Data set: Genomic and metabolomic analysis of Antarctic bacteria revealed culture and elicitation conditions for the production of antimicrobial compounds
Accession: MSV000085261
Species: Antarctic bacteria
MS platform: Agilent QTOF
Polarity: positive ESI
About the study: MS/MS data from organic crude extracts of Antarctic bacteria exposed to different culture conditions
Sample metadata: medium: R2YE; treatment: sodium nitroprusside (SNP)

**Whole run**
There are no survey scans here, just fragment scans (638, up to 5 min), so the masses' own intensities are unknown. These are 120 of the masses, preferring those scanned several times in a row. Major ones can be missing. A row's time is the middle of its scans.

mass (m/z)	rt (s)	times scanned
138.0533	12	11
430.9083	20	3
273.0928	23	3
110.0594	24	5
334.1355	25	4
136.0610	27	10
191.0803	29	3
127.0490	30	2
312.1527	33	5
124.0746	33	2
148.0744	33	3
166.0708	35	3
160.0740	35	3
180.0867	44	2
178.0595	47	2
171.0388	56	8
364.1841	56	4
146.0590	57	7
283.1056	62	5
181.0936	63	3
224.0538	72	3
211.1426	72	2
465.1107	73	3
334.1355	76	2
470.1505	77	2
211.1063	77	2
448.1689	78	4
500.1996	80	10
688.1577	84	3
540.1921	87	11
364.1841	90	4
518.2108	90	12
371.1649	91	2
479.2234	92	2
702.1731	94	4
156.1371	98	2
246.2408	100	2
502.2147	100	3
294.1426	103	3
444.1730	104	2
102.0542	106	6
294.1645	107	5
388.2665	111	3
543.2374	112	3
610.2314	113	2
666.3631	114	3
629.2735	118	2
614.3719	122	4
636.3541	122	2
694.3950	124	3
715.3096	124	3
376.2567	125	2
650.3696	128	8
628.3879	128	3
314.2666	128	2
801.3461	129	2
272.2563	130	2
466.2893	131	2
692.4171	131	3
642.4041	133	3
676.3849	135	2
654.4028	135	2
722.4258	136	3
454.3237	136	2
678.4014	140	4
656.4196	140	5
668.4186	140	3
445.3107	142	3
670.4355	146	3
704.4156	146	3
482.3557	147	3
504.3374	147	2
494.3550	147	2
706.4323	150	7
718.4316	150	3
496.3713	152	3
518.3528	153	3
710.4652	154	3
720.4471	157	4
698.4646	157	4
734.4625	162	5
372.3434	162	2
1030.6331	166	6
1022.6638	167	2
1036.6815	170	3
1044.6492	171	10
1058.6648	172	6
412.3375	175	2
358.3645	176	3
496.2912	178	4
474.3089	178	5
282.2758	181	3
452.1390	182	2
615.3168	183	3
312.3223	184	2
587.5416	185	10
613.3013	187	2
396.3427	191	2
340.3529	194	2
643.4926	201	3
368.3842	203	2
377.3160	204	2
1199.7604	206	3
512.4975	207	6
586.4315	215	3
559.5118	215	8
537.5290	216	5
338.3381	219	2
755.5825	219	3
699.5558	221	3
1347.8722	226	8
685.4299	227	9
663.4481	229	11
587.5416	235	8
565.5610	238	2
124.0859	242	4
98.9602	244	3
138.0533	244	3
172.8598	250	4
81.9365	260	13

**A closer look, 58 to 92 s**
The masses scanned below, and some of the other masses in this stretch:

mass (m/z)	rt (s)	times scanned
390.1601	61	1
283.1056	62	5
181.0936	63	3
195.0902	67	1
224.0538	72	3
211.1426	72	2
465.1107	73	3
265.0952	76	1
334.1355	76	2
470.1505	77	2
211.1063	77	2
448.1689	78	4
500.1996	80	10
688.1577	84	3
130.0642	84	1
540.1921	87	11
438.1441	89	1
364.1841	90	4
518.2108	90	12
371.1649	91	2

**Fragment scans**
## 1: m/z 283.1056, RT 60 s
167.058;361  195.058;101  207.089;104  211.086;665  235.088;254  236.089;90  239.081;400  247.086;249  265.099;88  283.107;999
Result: Likely formula C16H14N2O3 ([M+H]+, ion C16H15N2O3+). Likely class: Harmala alkaloids. A better scan would help confirm this.
Annotated peaks:
  167.058 C11H7N2+
  211.086 C13H11N2O+ (C3H4O2 lost)
  235.088 C15H11N2O+ (CH4O2 lost)
  239.081 C14H11N2O2+ (C2H4O lost)
  247.086 C16H11N2O+ (2 H2O lost)
  265.099 C16H13N2O2+ (H2O lost)
  283.107 precursor

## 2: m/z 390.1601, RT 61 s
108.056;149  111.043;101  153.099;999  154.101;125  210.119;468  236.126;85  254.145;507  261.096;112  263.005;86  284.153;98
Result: Not annotated.

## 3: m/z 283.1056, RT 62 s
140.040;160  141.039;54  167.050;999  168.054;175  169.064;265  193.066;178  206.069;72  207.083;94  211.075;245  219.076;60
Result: Likely formula C16H14N2O3 ([M+H]+, ion C16H15N2O3+). Likely class: Harmala alkaloids. A better scan would help confirm this.
Annotated peaks:
  167.050 C12H7O+
  169.064 C12H9O+
  211.075 C14H11O2+ (C2H4N2O lost)
  219.076 C11H11N2O3+ (C5H4 lost)

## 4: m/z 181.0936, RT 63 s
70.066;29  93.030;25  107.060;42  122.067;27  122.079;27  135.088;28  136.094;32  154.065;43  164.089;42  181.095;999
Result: Precursor loses CH2O2 to 135.088. By mass alone: 122.079 C4H12NO3+.

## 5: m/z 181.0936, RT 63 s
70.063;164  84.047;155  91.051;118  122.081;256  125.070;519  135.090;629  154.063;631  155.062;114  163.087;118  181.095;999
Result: By mass alone: 122.081 C4H12NO3+.

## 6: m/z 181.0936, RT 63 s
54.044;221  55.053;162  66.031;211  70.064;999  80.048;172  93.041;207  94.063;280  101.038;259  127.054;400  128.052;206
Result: By mass alone: 70.064 C4H8N+, 55.053 C4H7+.

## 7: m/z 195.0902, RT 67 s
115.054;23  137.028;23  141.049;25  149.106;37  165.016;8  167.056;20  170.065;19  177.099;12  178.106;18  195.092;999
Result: Best ion formula, uncertain: C13H11N2+. A better scan would help confirm this.

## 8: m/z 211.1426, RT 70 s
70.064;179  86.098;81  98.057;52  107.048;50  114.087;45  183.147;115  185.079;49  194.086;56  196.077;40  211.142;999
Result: Tentatively Cyclo(proline-leucine), CC(C)CC1NC(=O)C2CCCN2C1=O or a related isomer (C11H18N2O2, [M+H]+).

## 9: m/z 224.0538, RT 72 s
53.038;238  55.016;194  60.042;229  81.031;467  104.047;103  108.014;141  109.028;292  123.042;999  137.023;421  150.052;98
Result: The ion is C10H10NO5+. A better scan would help confirm this.
Annotated peaks:
  53.038 C4H5+
  55.016 C3H3O+
  109.028 C6H5O2+
  123.042 C7H7O2+
  137.023 C7H5O3+ (C3H5NO2 lost)

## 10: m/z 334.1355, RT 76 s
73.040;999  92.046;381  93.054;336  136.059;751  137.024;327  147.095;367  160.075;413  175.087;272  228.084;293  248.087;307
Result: By mass alone: 93.054 C3H9O3+, 73.040 C2H5N2O+.

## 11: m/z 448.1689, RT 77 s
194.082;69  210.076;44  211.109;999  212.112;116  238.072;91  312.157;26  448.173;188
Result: Likely formula C21H25N3O8 ([M+H]+, ion C21H26N3O8+).
Candidates for C21H25N3O8 [M+H]+, with the chance of each:
  Serratiochelin B, CC(O)C(NC(=O)c1cccc(O)c1O)C(=O)NCCCNC(=O)c1cccc(O)c1O (39%)
  Serratiochelin C, CC(OC(=O)c1cccc(O)c1O)C(N)C(=O)NCCCNC(=O)c1cccc(O)c1O (27%)
  none of these (34%)
Annotated peaks:
  194.082 C10H12NO3+
  210.076 C10H12NO4+
  211.109 C10H15N2O3+
  238.072 C11H12NO5+
  448.173 precursor

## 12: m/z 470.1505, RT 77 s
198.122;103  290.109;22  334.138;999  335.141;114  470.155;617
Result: Appears at about the same time as scan 11, and the two masses fit one molecule, C21H25N3O8, as [M+H]+ there and [M+Na]+ here. That would make the ion C21H25N3NaO8+.

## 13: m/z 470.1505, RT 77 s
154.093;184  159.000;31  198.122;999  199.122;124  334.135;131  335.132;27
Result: Comes out with scan 11, and together they fit one molecule, C21H25N3O8, as [M+H]+ there and [M+Na]+ here. So this ion is probably C21H25N3NaO8+.
Annotated peaks:
  154.093 C5H13N3NaO+
  334.135 C14H21N3NaO5+

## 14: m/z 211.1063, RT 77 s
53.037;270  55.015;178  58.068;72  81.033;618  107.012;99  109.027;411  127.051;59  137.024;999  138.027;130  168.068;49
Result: Likely formula C10H14N2O3 ([M+H]+, ion C10H15N2O3+). Likely class: Benzene and substituted derivatives.
Candidates for C10H14N2O3 [M+H]+, with the chance of each:
  N-(3-aminopropyl)-2,3-dihydroxybenzamide, NCCCNC(=O)c1cccc(O)c1O (44%)
  N-(3-aminopropyl)-2,5-dihydroxybenzamide, NCCCNC(=O)c1cc(O)ccc1O (7%)
  none of these (49%)
Annotated peaks:
  53.037 C4H5+
  81.033 C5H5O+
  109.027 C6H5O2+
  127.051 C5H7N2O2+ (C5H8O lost)
  137.024 C7H5O3+ (C3H10N2 lost)

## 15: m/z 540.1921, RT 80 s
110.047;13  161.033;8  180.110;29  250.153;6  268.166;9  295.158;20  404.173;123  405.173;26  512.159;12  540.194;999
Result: Likely formula C25H31N3O9 ([M+Na]+, ion C25H31N3NaO9+). Another ion of the same compound would help confirm this.
Annotated peaks:
  180.110 C7H15N3NaO+
  512.159 C23H27N3NaO9+ (C2H4 lost)
  540.194 precursor

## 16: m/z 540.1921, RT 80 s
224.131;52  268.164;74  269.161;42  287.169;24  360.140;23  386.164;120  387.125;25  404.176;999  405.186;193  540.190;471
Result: Likely formula C25H31N3O9 ([M+Na]+, ion C25H31N3NaO9+). Another ion of the same compound would help confirm this.

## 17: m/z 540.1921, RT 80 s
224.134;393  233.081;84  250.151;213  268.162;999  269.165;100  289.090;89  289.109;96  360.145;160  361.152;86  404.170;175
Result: Likely formula C25H31N3O9 ([M+Na]+, ion C25H31N3NaO9+). Another ion of the same compound would help confirm this.
Annotated peaks:
  224.134 C9H19N3NaO2+
  233.081 C13H13O4+
  250.151 C11H21N3NaO2+

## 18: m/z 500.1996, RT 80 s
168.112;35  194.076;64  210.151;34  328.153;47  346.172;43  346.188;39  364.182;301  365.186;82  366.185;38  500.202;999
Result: Best ion formula, uncertain: C25H30N3O8+. Another ion of the same compound would help confirm this.

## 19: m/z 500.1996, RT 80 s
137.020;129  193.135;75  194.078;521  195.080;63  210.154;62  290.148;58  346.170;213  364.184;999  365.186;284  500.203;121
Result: Best ion formula, uncertain: C25H30N3O8+.
Annotated peaks:
  137.020 C2H5N2O5+
  290.148 C15H20N3O3+
  364.184 C18H26N3O5+
  500.203 precursor

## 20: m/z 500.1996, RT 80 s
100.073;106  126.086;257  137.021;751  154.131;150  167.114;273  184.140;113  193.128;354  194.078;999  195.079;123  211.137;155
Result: Best ion formula, uncertain: C25H30N3O8+. Another ion of the same compound would help confirm this.

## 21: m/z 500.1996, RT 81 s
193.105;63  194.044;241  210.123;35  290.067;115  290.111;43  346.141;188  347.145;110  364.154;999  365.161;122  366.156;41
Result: Best ion formula, uncertain: C25H30N3O8+. Another ion of the same compound would help confirm this.
Annotated peaks:
  194.044 C9H8NO4+
  290.111 C14H16N3O4+
  364.154 C22H22NO4+

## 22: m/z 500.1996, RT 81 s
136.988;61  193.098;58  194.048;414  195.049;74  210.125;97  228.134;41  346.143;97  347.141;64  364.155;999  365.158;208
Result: Best ion formula, uncertain: C25H30N3O8+. Another ion of the same compound would help confirm this.
Annotated peaks:
  193.098 C10H13N2O2+
  195.049 C6H11O7+
  228.134 C10H18N3O3+
  346.143 C22H20NO3+
  364.155 C22H22NO4+

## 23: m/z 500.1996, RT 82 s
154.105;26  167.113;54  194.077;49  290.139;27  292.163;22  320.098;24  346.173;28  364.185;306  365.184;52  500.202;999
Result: Best ion formula, uncertain: C25H30N3O8+. Another ion of the same compound would help confirm this.
Annotated peaks:
  194.077 C5H12N3O5+
  290.139 C16H20NO4+
  292.163 C15H22N3O3+
  346.173 C18H24N3O4+
  364.185 C18H26N3O5+
  365.184 C22H25N2O3+
  500.202 precursor

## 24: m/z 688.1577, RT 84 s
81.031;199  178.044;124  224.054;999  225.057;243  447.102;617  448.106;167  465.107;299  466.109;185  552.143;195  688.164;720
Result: Tentatively apo-Enterobactin, O=C(NC(COC(=O)C(COC(=O)C(CO)NC(=O)c1cccc(O)c1O)NC(=O)c1cccc(O)c1O)C(=O)O)c1cccc(O)c1O (C30H29N3O16, [M+H]+).
Candidates for C30H29N3O16 [M+H]+, with the chance of each:
  apo-Enterobactin, O=C(NC(COC(=O)C(COC(=O)C(CO)NC(=O)c1cccc(O)c1O)NC(=O)c1cccc(O)c1O)C(=O)O)c1cccc(O)c1O (56%)
  none of these (44%)
Annotated peaks:
  178.044 C4H8N3O5+
  224.054 C10H10NO5+
  465.107 C27H17N2O6+
  688.164 precursor

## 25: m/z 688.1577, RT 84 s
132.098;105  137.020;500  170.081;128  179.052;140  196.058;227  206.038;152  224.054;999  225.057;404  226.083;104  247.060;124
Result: Likely formula C30H29N3O16 ([M+H]+, ion C30H30N3O16+). Likely class: Peptidomimetics.
Candidates for C30H29N3O16 [M+H]+, with the chance of each:
  apo-Enterobactin, O=C(NC(COC(=O)C(COC(=O)C(CO)NC(=O)c1cccc(O)c1O)NC(=O)c1cccc(O)c1O)C(=O)O)c1cccc(O)c1O (48%)
  O=C(NC(CO)C(=O)OCC(NC(=O)c1cccc(O)c1O)C(=O)OC(=O)C(CO)NC(=O)c1cccc(O)c1O)c1cccc(O)c1O (10%)
  O=C(NC(CO)C(=O)N(C(=O)c1cccc(O)c1O)C(CO)C(=O)N(C(=O)c1cccc(O)c1O)C(CO)C(=O)O)c1cccc(O)c1O (4%)
  none of these (38%)
Annotated peaks:
  137.020 C2H5N2O5+
  170.081 C8H12NO3+
  206.038 C5H8N3O6+
  224.054 C10H10NO5+
  226.083 C9H12N3O4+
  247.060 C13H11O5+

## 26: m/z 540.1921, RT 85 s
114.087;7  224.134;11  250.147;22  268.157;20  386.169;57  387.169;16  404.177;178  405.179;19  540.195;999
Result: Likely formula C25H31N3O9 ([M+Na]+, ion C25H31N3NaO9+). Another ion of the same compound would help confirm this.
Annotated peaks:
  224.134 C9H19N3NaO2+
  540.195 precursor

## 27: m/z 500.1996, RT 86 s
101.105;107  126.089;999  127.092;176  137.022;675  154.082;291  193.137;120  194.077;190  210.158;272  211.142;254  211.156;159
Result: Best ion formula, uncertain: C25H30N3O8+. Another ion of the same compound would help confirm this.
Annotated peaks:
  137.022 C7H5O3+
  154.082 C3H12N3O4+
  194.077 C5H12N3O5+
  210.158 C11H20N3O+
  211.142 C11H19N2O2+

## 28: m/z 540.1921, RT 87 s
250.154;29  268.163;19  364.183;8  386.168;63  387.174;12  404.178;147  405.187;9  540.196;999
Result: Likely formula C25H31N3O9 ([M+Na]+, ion C25H31N3NaO9+). Another ion of the same compound would help confirm this.

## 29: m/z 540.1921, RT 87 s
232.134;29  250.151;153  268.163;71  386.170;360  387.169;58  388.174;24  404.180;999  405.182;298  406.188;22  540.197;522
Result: Likely formula C25H31N3O9 ([M+Na]+, ion C25H31N3NaO9+). Another ion of the same compound would help confirm this.
Annotated peaks:
  250.151 C11H21N3NaO2+
  540.197 precursor

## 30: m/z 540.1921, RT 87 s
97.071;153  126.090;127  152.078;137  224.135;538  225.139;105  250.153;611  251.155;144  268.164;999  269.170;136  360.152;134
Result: Best ion formula, uncertain: C25H31N3NaO9+. Another ion of the same compound would help confirm this.
Annotated peaks:
  152.078 C5H11N3NaO+
  224.135 C9H19N3NaO2+

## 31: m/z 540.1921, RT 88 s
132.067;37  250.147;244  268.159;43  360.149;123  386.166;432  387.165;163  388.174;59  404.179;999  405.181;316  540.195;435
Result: Likely formula C25H31N3O9 ([M+Na]+, ion C25H31N3NaO9+). Another ion of the same compound would help confirm this.

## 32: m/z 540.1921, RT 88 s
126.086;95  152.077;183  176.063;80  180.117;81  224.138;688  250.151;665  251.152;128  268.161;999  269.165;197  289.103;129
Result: Best ion formula, uncertain: C25H31N3NaO9+. Another ion of the same compound would help confirm this.
Annotated peaks:
  176.063 C3H11N3NaO4+
  250.151 C11H21N3NaO2+
  268.161 C11H23N3NaO3+

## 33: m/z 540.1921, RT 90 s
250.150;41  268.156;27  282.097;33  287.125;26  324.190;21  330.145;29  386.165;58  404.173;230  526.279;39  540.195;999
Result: Likely formula C25H31N3O9 ([M+Na]+, ion C25H31N3NaO9+). Another ion of the same compound would help confirm this.
Annotated peaks:
  250.150 C11H21N3NaO2+
  540.195 precursor

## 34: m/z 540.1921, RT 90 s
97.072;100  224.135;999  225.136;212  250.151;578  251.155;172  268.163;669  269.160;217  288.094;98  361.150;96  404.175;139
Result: Likely formula C25H31N3O9 ([M+Na]+, ion C25H31N3NaO9+). Another ion of the same compound would help confirm this.
Annotated peaks:
  97.072 C3H10N2Na+
  224.135 C9H19N3NaO2+
  250.151 C11H21N3NaO2+

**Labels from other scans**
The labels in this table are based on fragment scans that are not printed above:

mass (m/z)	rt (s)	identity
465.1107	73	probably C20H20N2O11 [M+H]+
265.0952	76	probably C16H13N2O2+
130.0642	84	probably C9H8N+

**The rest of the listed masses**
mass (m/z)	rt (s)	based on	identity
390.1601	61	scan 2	unknown
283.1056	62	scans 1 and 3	probably C16H14N2O3 [M+H]+
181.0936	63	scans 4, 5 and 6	unknown
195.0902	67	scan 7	tentatively C13H11N2+
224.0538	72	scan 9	probably C10H10NO5+
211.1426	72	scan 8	tentatively Cyclo(proline-leucine) or an isomer, C11H18N2O2 [M+H]+
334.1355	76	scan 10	unknown
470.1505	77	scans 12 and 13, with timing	probably [M+Na]+ of the molecule that gives 448.1689 (C21H25N3O8)
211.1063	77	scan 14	probably C10H14N2O3 [M+H]+
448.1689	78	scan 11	probably C21H25N3O8 [M+H]+
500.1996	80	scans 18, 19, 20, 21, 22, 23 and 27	tentatively C25H30N3O8+
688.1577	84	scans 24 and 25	tentatively apo-Enterobactin, C30H29N3O16 [M+H]+
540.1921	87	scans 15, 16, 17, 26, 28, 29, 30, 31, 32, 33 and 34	probably C25H31N3O9 [M+Na]+
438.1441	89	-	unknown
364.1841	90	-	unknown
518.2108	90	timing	probably [M+H]+ of the molecule that gives 540.1921 (C25H31N3O9)
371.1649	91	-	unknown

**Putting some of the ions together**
- At 78 s, 2 masses probably come from one molecule, C21H25N3O8: 448.1689 [M+H]+ and 470.1505 [M+Na]+.
- At 87 s, 2 masses probably come from one molecule, C25H31N3O9: 540.1921 [M+Na]+ and 518.2108 [M+H]+.